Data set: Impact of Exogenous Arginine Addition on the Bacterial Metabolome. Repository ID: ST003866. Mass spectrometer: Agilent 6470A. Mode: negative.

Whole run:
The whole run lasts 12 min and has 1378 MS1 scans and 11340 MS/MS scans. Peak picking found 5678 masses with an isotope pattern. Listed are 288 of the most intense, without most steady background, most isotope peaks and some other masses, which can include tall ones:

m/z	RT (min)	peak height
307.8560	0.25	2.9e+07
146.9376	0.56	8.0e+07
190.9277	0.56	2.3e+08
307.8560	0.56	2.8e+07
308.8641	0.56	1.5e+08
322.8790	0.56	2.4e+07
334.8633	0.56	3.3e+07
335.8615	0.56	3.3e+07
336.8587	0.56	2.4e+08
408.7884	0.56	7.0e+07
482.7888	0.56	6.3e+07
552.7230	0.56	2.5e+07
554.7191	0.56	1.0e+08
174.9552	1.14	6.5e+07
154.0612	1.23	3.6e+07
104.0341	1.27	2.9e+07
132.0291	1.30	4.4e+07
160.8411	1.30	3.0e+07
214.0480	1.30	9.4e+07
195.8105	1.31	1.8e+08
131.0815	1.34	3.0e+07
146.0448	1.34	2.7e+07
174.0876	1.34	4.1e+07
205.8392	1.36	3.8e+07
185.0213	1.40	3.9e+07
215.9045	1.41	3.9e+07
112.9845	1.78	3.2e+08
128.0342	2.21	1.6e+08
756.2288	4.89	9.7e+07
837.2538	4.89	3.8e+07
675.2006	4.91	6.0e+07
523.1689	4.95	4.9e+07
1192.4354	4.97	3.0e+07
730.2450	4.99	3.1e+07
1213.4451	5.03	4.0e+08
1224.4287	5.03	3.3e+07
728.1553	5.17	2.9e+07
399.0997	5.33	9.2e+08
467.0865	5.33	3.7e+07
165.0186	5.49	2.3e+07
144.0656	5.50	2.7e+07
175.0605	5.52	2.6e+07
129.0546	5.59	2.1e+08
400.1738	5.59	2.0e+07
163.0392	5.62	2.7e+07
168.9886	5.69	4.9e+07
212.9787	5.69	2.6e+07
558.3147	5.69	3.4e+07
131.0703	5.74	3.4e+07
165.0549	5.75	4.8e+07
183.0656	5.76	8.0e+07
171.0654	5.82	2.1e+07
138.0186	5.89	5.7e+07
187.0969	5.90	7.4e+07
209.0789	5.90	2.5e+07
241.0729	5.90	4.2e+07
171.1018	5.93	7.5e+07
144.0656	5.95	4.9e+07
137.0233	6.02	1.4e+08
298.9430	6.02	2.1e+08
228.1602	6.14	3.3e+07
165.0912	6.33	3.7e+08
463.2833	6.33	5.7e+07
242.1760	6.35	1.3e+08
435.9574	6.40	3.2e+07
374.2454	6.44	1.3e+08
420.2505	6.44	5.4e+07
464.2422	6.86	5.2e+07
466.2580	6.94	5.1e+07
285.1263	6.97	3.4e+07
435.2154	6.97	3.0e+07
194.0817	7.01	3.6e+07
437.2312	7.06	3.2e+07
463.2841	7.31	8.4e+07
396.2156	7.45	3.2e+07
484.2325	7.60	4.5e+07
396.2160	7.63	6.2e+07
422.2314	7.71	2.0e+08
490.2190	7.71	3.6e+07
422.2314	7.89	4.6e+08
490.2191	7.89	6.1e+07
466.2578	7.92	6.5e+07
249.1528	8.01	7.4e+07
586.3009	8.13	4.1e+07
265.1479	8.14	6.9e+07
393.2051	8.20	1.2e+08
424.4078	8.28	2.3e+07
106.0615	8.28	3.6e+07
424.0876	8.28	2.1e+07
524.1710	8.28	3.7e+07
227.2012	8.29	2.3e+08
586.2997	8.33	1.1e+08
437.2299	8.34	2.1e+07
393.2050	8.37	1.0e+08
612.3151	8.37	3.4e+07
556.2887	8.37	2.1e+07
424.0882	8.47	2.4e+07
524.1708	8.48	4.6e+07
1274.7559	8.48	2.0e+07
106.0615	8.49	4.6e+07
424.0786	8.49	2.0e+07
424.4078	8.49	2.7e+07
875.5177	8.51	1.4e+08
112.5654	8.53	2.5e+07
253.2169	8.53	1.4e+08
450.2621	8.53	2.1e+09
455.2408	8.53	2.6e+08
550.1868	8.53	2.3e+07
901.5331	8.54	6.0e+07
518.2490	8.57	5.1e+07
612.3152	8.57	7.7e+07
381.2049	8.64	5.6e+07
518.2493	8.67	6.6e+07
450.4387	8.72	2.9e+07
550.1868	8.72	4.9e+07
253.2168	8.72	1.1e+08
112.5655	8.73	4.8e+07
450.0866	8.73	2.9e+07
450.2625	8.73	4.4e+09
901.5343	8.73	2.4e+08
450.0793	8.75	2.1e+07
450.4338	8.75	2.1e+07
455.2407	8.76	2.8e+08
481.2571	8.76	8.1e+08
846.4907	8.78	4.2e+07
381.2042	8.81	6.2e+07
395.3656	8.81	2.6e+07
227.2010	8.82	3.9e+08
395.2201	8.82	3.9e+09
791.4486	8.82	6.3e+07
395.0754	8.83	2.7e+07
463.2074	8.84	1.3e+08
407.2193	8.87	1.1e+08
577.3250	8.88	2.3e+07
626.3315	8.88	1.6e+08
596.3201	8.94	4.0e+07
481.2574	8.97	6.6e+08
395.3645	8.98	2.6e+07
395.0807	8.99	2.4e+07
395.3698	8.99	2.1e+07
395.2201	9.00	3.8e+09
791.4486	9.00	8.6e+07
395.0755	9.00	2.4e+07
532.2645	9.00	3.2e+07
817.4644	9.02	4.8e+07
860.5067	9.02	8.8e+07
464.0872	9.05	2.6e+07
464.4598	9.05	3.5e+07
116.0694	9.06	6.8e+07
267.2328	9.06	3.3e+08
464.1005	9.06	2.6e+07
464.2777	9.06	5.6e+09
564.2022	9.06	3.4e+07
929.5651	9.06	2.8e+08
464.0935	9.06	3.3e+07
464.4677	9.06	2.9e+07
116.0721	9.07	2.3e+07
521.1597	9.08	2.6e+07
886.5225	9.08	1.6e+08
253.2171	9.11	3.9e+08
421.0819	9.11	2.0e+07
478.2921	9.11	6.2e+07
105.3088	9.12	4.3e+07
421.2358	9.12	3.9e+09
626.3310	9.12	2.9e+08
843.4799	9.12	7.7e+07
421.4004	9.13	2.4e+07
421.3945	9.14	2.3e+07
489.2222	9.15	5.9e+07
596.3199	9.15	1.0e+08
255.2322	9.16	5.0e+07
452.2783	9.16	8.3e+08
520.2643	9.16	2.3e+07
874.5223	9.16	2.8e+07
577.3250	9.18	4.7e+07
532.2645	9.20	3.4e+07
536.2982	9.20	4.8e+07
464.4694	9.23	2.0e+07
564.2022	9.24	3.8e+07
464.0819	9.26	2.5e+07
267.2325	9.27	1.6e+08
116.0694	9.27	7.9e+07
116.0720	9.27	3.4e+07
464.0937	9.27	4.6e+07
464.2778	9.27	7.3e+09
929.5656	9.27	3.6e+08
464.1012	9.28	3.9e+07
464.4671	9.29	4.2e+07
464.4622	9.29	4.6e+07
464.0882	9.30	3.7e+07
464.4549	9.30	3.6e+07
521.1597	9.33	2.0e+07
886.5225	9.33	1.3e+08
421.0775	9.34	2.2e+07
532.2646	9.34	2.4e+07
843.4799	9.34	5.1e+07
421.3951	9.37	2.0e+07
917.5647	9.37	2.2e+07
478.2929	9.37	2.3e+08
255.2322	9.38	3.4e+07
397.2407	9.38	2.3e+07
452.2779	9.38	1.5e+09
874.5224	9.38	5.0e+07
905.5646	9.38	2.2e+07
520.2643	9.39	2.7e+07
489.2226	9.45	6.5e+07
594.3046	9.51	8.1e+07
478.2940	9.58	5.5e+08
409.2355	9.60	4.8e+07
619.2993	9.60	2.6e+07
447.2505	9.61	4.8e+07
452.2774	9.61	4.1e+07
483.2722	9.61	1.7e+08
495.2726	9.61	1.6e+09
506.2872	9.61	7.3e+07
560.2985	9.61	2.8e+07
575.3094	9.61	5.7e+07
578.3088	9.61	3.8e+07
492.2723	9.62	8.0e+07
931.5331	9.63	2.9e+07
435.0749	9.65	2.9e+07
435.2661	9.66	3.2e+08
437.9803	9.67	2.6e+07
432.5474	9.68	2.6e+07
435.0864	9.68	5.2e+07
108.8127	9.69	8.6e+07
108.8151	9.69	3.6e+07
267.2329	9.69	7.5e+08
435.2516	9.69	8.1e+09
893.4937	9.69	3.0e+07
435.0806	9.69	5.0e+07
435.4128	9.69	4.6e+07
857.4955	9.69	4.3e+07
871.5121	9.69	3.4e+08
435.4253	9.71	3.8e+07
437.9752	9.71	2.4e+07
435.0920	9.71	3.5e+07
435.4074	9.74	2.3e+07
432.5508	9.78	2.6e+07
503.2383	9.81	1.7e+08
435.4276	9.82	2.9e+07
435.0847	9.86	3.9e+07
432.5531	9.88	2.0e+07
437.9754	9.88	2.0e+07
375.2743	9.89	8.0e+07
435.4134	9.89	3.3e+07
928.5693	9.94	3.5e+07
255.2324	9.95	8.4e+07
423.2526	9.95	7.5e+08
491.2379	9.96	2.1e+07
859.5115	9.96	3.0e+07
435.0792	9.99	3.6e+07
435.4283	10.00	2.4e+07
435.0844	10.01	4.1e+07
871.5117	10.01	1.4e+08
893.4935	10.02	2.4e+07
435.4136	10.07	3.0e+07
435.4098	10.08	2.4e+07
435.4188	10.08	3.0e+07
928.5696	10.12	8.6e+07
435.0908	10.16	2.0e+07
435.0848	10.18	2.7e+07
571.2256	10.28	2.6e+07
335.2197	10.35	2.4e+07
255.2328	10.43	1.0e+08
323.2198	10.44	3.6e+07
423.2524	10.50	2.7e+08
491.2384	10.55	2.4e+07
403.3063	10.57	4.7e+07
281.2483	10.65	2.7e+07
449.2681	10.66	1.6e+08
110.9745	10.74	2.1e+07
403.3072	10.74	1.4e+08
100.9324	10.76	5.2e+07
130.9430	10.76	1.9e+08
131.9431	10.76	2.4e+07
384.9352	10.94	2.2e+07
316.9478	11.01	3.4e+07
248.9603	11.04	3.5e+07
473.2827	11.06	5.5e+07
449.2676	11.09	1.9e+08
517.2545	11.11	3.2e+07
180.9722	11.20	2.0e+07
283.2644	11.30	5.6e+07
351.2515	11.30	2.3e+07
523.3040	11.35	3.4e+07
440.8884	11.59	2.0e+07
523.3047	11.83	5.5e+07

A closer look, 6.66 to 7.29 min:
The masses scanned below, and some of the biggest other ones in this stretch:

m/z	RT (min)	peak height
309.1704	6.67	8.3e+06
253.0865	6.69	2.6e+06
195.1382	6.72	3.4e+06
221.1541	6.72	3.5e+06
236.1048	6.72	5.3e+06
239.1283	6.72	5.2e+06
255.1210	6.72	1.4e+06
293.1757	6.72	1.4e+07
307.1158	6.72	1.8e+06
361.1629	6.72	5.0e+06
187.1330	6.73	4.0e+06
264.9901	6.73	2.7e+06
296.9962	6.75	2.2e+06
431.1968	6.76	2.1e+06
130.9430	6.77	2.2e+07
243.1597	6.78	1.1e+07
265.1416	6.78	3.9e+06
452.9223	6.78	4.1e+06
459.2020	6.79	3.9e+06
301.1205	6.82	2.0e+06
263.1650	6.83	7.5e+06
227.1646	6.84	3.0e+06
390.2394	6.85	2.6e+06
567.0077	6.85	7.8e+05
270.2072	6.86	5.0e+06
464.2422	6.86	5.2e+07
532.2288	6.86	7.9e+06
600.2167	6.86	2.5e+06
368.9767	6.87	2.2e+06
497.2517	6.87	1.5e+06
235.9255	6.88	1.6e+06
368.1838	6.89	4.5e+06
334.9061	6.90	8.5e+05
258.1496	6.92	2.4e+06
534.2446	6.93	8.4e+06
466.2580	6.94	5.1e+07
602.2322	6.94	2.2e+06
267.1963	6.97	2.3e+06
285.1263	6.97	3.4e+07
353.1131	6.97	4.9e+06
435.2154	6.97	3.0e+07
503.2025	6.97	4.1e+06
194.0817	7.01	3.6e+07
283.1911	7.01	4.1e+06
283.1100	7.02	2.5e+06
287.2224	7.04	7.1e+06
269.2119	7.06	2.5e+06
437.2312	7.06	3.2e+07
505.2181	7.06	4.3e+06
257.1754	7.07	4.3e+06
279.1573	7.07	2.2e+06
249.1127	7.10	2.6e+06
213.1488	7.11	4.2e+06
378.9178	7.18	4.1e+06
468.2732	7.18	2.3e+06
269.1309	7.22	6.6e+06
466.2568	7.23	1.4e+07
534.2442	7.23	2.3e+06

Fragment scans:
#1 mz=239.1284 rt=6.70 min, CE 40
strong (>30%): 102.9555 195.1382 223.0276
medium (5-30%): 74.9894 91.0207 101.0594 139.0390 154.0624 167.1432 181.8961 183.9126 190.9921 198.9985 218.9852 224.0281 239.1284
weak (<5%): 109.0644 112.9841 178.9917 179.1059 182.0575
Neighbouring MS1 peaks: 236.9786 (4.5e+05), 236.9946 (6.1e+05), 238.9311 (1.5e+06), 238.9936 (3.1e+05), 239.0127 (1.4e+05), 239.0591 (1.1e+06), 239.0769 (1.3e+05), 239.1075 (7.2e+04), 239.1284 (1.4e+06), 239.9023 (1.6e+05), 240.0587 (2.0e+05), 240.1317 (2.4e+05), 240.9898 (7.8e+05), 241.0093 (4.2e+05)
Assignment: Ion C13H19O4-, likely [M-H]- of C13H20O4; structure open. The spectrum may be mixed.

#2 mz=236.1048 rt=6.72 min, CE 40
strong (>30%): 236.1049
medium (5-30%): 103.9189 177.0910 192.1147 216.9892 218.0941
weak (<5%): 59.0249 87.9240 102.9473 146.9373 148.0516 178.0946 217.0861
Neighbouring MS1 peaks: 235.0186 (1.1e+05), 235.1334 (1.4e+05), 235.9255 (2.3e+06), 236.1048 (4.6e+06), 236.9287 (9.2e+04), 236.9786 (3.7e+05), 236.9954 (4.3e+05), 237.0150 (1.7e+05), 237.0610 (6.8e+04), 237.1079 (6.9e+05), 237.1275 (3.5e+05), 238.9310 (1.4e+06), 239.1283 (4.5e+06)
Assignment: Losses from the precursor: H2O to 218.0941, CO2 to 192.1147.

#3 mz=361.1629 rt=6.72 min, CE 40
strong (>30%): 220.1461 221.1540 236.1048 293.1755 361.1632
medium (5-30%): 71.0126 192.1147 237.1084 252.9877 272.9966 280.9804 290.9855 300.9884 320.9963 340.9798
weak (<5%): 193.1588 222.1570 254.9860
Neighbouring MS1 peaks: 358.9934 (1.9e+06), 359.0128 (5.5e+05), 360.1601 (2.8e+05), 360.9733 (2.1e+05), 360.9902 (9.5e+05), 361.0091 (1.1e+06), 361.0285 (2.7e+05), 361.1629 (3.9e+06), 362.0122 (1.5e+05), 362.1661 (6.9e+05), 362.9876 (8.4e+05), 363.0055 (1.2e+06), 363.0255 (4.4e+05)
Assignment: Tentatively CC(C)(C)C1=CC(O)(CCC(=O)O)C=C(C(C)(C)C)C1=O (C17H26O4, [M-H+HCOONa]-). This ion alone may not settle the call.
Peaks:
  361.1632 precursor
  293.1755 C17H25O4-
  236.1048 C13H16O4-•
  221.1540 C14H21O2-
  220.1461 C14H20O2-•
  193.1588 C13H21O-
  71.0126 C3H3O2-

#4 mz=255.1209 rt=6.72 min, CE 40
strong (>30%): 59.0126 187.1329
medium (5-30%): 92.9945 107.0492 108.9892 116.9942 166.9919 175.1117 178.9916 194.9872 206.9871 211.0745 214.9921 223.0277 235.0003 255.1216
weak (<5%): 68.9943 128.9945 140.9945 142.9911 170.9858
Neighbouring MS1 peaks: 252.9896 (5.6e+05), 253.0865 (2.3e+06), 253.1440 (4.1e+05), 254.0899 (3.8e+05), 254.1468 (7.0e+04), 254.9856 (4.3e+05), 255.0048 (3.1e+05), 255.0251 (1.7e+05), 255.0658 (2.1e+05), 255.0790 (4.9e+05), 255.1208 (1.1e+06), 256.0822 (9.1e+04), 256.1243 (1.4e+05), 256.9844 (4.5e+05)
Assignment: Ion C11H20NaO5-, likely [M-H+HCOONa]- of C10H20O3; structure open. This ion alone may not settle the call. The spectrum may be mixed.
Peaks:
  255.1216 precursor
  187.1329 C10H19O3-
  108.9892 C3H2NaO3-
  107.0492 C7H7O-
  92.9945 C3H2NaO2-
  59.0126 C2H3O2-

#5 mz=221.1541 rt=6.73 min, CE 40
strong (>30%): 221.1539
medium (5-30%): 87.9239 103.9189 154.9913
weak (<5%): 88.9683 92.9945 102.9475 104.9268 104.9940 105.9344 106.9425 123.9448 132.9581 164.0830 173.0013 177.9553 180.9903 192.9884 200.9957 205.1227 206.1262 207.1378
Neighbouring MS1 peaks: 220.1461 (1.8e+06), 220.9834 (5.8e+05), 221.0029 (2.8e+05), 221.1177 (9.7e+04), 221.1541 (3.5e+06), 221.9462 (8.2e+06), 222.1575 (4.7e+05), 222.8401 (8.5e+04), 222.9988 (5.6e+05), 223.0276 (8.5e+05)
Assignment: The ion is C14H21O2-. May be an in-source fragment.

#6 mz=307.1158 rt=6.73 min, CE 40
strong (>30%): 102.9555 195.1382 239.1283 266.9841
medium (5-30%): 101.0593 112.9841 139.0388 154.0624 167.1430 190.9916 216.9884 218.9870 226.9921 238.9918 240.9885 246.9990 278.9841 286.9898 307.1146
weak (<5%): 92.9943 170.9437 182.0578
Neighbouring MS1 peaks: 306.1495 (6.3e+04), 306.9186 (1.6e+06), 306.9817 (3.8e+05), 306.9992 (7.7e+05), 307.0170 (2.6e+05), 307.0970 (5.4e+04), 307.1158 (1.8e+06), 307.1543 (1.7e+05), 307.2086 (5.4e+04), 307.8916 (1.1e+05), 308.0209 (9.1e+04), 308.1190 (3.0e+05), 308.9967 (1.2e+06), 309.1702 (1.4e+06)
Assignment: Elutes with scan 1, and together they fit one molecule, C13H20O4, as [M-H]- there and [M-H+HCOONa]- here. So this ion is probably C14H20NaO6-.
Peaks:
  307.1146 precursor
  239.1283 C13H19O4-
  195.1382 C12H19O2-
  167.1430 C11H19O-
  154.0624 C8H10O3-•
  139.0388 C7H7O3-
  112.9841 C2H2NaO4-
  101.0593 C5H9O2-
  92.9943 C3H2NaO2-

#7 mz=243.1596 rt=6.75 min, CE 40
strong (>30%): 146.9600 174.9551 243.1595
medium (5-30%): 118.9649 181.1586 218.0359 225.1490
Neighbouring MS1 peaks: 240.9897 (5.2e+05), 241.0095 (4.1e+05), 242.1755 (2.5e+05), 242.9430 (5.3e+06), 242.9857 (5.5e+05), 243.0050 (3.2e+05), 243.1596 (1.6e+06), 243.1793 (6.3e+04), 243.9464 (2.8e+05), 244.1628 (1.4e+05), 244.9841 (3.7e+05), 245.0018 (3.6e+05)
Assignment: [M-H]- of C13H24O4; probably Brassylic acid, O=C(O)CCCCCCCCCCCC(=O)O or a near isomer. Some main peaks are unassigned, so the spectrum may be mixed. The spectrum may be mixed.

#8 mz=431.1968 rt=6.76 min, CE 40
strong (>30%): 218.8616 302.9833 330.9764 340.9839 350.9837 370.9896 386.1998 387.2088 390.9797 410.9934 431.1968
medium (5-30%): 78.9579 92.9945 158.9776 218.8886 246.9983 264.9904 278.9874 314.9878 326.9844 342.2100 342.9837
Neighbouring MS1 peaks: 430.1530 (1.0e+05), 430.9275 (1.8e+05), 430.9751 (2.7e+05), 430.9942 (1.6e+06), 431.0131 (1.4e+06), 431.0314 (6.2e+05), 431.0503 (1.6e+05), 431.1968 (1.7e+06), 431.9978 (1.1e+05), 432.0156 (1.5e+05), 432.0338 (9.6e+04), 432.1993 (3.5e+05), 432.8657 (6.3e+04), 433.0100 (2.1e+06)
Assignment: The ion is C18H37ClO7P-. This ion alone may not settle the call. Some main peaks are unassigned, so the spectrum may be mixed. The spectrum may be mixed.

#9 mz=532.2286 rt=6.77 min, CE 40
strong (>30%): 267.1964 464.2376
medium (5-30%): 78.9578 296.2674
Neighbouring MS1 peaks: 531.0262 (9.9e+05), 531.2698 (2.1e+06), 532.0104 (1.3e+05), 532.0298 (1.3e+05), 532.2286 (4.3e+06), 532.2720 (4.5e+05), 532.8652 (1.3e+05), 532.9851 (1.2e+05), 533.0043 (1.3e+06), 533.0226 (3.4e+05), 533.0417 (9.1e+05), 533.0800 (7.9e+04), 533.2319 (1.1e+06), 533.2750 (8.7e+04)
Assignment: Probably PE 16:1, C21H40NO8P, as [M-H+HCOONa]-. This ion alone may not settle the call.
Peaks:
  267.1964 C16H27O3-
  78.9578 O3P-

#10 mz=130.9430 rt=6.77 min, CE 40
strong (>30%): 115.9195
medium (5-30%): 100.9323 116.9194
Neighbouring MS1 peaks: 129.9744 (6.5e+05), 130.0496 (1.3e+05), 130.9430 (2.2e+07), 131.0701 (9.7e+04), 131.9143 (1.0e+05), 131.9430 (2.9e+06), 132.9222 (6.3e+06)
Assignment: Reads as inorganic or metal-containing ion.

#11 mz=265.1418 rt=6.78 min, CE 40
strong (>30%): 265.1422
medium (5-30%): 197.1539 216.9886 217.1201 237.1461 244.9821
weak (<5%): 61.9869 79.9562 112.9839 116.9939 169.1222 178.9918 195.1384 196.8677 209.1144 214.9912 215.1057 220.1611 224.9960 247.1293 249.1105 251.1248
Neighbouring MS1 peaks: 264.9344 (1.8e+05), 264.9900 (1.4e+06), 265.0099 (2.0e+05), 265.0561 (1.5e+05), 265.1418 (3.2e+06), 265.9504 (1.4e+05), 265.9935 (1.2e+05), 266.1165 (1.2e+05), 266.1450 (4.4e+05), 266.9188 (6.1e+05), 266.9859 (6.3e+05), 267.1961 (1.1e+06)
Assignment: Comes out with scan 7, and together they fit one molecule, C13H24O4, as [M-H]- there and [M+Na-2H]- here. [M+Na-2H]- of C13H24O4; probably Brassylic acid, O=C(O)CCCCCCCCCCCC(=O)O or a near isomer. Likely class: Fatty Acyls. This ion alone may not settle the call.
Peaks:
  265.1422 precursor
  251.1248 C12H20NaO4-
  249.1105 C12H18NaO4-
  247.1293 C13H20NaO3-
  237.1461 C12H22NaO3-
  217.1201 C12H18NaO2-
  209.1144 C10H18NaO3-
  197.1539 C12H21O2-
  195.1384 C12H19O2-
  169.1222 C10H17O2-
  112.9839 C2H2NaO4-

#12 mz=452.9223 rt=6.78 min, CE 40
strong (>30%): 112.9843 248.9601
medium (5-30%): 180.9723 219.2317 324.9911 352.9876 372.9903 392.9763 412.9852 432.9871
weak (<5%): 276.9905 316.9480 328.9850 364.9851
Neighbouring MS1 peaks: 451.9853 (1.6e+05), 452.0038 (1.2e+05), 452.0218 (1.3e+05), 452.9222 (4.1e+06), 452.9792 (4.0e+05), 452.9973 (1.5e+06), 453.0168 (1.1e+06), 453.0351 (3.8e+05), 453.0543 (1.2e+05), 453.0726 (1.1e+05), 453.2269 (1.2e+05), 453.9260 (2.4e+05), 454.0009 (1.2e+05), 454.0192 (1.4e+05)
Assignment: Reads as inorganic or metal-containing ion.

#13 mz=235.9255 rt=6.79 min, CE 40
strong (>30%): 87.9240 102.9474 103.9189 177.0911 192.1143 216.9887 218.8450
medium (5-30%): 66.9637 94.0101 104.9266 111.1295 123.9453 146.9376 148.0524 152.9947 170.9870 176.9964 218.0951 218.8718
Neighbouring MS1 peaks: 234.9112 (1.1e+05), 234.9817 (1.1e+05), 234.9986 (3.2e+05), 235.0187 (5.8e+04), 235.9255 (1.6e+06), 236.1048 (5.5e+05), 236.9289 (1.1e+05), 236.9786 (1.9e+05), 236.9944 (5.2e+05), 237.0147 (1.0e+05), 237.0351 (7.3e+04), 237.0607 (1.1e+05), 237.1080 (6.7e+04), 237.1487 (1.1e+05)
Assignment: Reads as iron adduct ion (FeC4H4O8-).

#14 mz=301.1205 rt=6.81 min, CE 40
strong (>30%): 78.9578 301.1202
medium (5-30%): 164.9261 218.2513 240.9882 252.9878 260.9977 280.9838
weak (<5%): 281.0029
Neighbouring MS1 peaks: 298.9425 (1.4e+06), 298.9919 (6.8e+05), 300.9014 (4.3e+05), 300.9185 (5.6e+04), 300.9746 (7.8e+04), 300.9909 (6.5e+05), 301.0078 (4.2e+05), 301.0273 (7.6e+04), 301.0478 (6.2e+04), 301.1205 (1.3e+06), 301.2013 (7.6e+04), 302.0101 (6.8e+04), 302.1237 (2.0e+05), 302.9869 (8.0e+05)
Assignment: Ion C14H22O5P-, likely [M-H]- of C14H23O5P; structure open. The spectrum may be mixed.
Peaks:
  301.1202 precursor
  78.9578 O3P-

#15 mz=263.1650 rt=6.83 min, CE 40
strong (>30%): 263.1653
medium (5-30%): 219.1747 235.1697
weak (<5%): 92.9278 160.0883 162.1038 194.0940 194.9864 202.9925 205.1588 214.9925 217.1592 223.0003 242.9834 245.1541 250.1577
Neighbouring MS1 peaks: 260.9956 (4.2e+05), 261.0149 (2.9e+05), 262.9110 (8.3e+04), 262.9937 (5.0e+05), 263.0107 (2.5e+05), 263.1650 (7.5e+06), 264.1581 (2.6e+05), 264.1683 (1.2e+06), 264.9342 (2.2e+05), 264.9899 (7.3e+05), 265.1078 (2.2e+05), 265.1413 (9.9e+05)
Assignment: The ion is C16H23O3-.
Peaks:
  263.1653 precursor
  245.1541 C16H21O2-
  235.1697 C15H23O2-
  219.1747 C15H23O-
  217.1592 C15H21O-
  205.1588 C14H21O-
  194.0940 C11H14O3-•
  162.1038 C11H14O-•
  160.0883 C11H12O-•

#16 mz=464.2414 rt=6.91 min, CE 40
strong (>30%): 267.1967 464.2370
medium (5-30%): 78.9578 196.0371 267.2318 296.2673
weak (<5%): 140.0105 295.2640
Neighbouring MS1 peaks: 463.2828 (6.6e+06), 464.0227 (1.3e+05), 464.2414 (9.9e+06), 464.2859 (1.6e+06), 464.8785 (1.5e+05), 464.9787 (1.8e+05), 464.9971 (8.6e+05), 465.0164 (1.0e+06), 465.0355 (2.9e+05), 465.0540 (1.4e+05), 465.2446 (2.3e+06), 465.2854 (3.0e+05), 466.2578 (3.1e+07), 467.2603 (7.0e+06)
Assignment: Elutes with scan 9, and together they fit one molecule, C21H40NO8P, as [M-H+HCOONa]- there and [M-H]- here. Probably PE 16:1, C21H40NO8P, as [M-H]-.
Peaks:
  464.2370 precursor
  295.2640 C19H35O2-
  267.2318 C17H31O2-
  196.0371 C5H11NO5P-
  140.0105 C2H7NO4P-
  78.9578 O3P-

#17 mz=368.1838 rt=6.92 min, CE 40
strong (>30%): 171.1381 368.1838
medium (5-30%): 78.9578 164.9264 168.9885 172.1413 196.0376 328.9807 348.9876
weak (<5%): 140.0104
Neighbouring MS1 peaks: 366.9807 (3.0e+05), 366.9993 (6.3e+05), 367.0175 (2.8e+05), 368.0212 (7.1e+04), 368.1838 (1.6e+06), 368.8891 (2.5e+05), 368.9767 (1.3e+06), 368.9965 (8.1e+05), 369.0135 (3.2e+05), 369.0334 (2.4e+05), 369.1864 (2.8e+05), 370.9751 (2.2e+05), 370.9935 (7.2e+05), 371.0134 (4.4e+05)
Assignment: lysophosphatidylethanolamine; LPE 10:0; C15H32NO7P; [M-H]-. The spectrum gives chain length, not branching or attachment site.
Peaks:
  368.1838 precursor
  196.0376 C5H11NO5P-
  171.1381 C10H19O2-
  140.0104 C2H7NO4P-
  78.9578 O3P-

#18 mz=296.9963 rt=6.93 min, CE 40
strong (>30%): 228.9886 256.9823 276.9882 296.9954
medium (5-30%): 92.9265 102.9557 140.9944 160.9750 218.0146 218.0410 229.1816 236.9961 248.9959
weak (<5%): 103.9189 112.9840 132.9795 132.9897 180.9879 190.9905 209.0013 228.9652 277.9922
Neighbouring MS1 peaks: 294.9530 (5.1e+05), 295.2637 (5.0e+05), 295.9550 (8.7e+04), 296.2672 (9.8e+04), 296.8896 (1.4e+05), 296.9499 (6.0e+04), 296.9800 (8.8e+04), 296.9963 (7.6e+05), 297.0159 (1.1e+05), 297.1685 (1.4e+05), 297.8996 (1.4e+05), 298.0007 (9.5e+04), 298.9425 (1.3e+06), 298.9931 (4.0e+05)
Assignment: Reads as inorganic or metal-containing ion. This scan alone may not settle the call.

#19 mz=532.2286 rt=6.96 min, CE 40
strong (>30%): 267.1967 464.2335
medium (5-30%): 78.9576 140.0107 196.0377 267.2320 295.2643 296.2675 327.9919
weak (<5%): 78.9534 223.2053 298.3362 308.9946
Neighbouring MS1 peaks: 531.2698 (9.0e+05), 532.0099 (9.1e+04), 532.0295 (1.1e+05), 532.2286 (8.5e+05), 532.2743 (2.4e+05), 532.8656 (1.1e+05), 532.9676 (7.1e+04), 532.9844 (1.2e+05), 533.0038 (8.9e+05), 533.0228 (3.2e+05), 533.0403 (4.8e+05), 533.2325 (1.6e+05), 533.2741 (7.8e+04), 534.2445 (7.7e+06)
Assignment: Probably PE 16:1, C21H40NO8P, as [M-H+HCOONa]-. This ion alone may not settle the call.
Peaks:
  295.2643 C19H35O2-
  267.2320 C17H31O2-
  223.2053 C15H27O-
  78.9576 O3P-

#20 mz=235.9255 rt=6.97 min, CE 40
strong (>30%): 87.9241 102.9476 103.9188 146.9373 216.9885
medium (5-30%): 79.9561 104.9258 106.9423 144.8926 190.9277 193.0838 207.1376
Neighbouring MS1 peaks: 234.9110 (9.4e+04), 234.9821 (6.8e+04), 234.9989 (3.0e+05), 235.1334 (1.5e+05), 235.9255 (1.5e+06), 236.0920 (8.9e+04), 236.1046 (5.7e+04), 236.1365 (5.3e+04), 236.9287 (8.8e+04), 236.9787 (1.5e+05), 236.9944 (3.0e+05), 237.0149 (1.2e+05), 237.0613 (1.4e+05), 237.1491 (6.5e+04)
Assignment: Reads as inorganic or metal-containing ion.

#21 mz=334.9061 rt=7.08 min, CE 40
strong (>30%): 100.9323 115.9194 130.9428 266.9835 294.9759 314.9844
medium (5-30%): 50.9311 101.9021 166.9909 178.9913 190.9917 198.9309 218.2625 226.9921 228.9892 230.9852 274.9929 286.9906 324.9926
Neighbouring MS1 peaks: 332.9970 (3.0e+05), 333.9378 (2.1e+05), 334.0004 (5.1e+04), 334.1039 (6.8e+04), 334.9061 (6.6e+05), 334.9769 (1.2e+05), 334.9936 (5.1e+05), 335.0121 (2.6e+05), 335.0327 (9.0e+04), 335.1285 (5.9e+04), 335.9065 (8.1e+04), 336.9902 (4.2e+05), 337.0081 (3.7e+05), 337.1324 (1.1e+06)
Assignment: Reads as inorganic or metal-containing ion. The spectrum may be mixed.

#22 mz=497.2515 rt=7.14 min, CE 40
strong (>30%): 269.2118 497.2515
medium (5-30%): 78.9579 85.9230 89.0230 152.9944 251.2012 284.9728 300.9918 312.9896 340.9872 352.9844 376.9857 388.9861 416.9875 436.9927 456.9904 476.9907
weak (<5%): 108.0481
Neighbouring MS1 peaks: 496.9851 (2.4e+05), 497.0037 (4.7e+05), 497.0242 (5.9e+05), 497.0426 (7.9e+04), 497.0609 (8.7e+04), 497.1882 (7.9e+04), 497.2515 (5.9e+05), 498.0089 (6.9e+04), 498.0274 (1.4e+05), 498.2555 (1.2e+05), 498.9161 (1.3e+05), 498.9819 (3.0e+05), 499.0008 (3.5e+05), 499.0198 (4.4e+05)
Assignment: The ion is C22H42O10P-. Likely class: Glycerophospholipids.
Peaks:
  497.2515 precursor
  269.2118 C16H29O3-
  251.2012 C16H27O2-
  152.9944 C3H6O5P-
  89.0230 C3H5O3-
  78.9579 O3P-

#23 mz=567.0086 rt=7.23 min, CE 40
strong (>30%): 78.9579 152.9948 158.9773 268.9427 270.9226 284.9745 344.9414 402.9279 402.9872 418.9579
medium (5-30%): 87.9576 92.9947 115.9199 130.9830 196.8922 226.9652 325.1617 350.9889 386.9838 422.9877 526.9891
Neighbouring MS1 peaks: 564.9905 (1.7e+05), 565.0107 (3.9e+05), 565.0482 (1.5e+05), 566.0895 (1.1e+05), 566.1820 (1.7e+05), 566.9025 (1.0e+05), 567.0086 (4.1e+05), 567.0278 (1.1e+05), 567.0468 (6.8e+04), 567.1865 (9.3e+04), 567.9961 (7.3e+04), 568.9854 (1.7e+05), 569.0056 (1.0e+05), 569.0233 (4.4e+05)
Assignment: Reads as inorganic or metal-containing ion.

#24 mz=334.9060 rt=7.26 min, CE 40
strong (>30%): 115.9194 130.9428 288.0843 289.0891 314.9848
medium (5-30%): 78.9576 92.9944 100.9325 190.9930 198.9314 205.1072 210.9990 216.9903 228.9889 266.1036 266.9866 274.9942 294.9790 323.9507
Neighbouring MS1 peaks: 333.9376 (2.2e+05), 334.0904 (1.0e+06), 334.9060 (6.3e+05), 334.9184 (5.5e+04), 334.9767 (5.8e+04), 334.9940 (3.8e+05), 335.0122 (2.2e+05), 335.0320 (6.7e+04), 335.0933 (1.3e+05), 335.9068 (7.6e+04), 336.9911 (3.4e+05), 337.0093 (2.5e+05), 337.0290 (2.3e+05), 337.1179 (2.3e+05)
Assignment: Reads as inorganic or metal-containing ion. This scan alone may not settle the call. The spectrum may be mixed.

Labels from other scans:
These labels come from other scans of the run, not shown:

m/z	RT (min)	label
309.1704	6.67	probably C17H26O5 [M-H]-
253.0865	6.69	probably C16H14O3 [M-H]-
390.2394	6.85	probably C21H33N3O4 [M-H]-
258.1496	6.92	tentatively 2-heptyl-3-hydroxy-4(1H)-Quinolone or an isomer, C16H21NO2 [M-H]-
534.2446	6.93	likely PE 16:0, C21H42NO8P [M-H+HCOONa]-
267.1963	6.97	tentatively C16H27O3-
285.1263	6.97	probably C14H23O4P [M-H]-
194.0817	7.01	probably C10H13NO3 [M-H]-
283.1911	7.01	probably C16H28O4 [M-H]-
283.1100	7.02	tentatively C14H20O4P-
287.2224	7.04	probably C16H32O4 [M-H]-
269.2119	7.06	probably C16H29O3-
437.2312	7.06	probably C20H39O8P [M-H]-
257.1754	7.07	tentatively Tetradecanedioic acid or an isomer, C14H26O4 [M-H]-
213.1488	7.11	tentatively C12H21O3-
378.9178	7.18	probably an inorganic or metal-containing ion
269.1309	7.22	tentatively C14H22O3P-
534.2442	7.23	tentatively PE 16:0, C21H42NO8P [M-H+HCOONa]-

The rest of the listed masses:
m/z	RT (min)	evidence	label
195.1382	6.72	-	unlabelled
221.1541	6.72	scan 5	probably C14H21O2-
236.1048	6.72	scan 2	unlabelled
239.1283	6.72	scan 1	probably C13H20O4 [M-H]- (the spectrum may be mixed)
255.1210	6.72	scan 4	probably C10H20O3 [M-H+HCOONa]- (the spectrum may be mixed)
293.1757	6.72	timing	probably [M-H]- of the molecule that gives 361.1629 (tentatively CC(C)(C)C1=CC(O)(CCC(=O)O)C=C(C(C)(C)C)C1=O), usually a lab contaminant
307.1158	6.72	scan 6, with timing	probably [M-H+HCOONa]- of the molecule that gives 239.1283 (C13H20O4)
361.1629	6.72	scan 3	tentatively CC(C)(C)C1=CC(O)(CCC(=O)O)C=C(C(C)(C)C)C1=O, C17H26O4 [M-H+HCOONa]-, usually a lab contaminant
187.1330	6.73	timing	probably [M-H]- of the molecule that gives 255.1210 (C10H20O3)
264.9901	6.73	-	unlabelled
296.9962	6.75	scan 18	probably an inorganic or metal-containing ion
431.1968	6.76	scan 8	probably C18H37ClO7P- (the spectrum may be mixed)
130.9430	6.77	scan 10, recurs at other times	probably an inorganic or metal-containing ion (perhaps background, or a peak's tail)
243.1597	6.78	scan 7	likely Brassylic acid or an isomer, C13H24O4 [M-H]- (the spectrum may be mixed), usually a lab contaminant
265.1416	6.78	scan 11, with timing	probably [M+Na-2H]- of the molecule that gives 243.1597 (likely Brassylic acid or an isomer), usually a lab contaminant
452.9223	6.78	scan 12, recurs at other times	probably an inorganic or metal-containing ion (perhaps background, or a peak's tail)
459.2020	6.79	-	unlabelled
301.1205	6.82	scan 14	probably C14H23O5P [M-H]- (the spectrum may be mixed)
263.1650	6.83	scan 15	C16H23O3-
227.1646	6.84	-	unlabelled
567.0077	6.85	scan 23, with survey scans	probably an isotope peak of 565.0110
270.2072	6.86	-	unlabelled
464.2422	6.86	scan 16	likely PE 16:1, C21H40NO8P [M-H]-
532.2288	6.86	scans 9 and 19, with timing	probably [M-H+HCOONa]- of the molecule that gives 464.2422 (likely PE 16:1)
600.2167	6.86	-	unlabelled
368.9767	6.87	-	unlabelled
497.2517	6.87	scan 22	C22H42O10P-
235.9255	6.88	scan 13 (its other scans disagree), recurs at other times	probably an iron adduct ion (perhaps background, or a peak's tail)
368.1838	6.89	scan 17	LPE 10:0, C15H32NO7P [M-H]-
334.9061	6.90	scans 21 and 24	probably an inorganic or metal-containing ion
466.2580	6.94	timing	probably [M-H]- of the molecule that gives 534.2446 (likely PE 16:0)
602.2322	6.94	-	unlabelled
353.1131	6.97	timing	probably [M-H+HCOONa]- of the molecule that gives 285.1263 (C14H23O4P)
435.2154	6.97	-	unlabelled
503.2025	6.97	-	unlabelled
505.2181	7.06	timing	probably [M-H+HCOONa]- of the molecule that gives 437.2312 (C20H39O8P)
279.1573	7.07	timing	probably [M+Na-2H]- of the molecule that gives 257.1754 (tentatively Tetradecanedioic acid or an isomer)
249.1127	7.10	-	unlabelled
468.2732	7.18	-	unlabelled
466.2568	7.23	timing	probably [M-H]- of the molecule that gives 534.2442 (tentatively PE 16:0)

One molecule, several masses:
- At 6.72 min, 2 masses probably come from one molecule, tentatively CC(C)(C)C1=CC(O)(CCC(=O)O)C=C(C(C)(C)C)C1=O (C17H26O4), usually a lab contaminant: 361.1629 [M-H+HCOONa]- and 293.1757 [M-H]-.
- At 6.72 min, 2 masses probably come from one molecule, C13H20O4: 239.1283 [M-H]- and 307.1158 [M-H+HCOONa]-.
- At 6.72 min, 2 masses probably come from one molecule, C10H20O3: 255.1210 [M-H+HCOONa]- and 187.1330 [M-H]-.
- At 6.78 min, 2 masses probably come from one molecule, likely Brassylic acid or an isomer (C13H24O4), usually a lab contaminant: 243.1597 [M-H]- and 265.1416 [M+Na-2H]-.
- At 6.86 min, 2 masses probably come from one molecule, likely PE 16:1 (C21H40NO8P): 464.2422 [M-H]- and 532.2288 [M-H+HCOONa]-.
- At 6.93 min, 2 masses probably come from one molecule, likely PE 16:0 (C21H42NO8P): 534.2446 [M-H+HCOONa]- and 466.2580 [M-H]-.
- At 6.97 min, 2 masses probably come from one molecule, C14H23O4P: 285.1263 [M-H]- and 353.1131 [M-H+HCOONa]-.
- At 7.06 min, 2 masses probably come from one molecule, C20H39O8P: 437.2312 [M-H]- and 505.2181 [M-H+HCOONa]-.
- At 7.07 min, 2 masses probably come from one molecule, tentatively Tetradecanedioic acid or an isomer (C14H26O4): 257.1754 [M-H]- and 279.1573 [M+Na-2H]-.
- At 7.23 min, 2 masses probably come from one molecule, tentatively PE 16:0 (C21H42NO8P): 534.2442 [M-H+HCOONa]- and 466.2568 [M-H]-.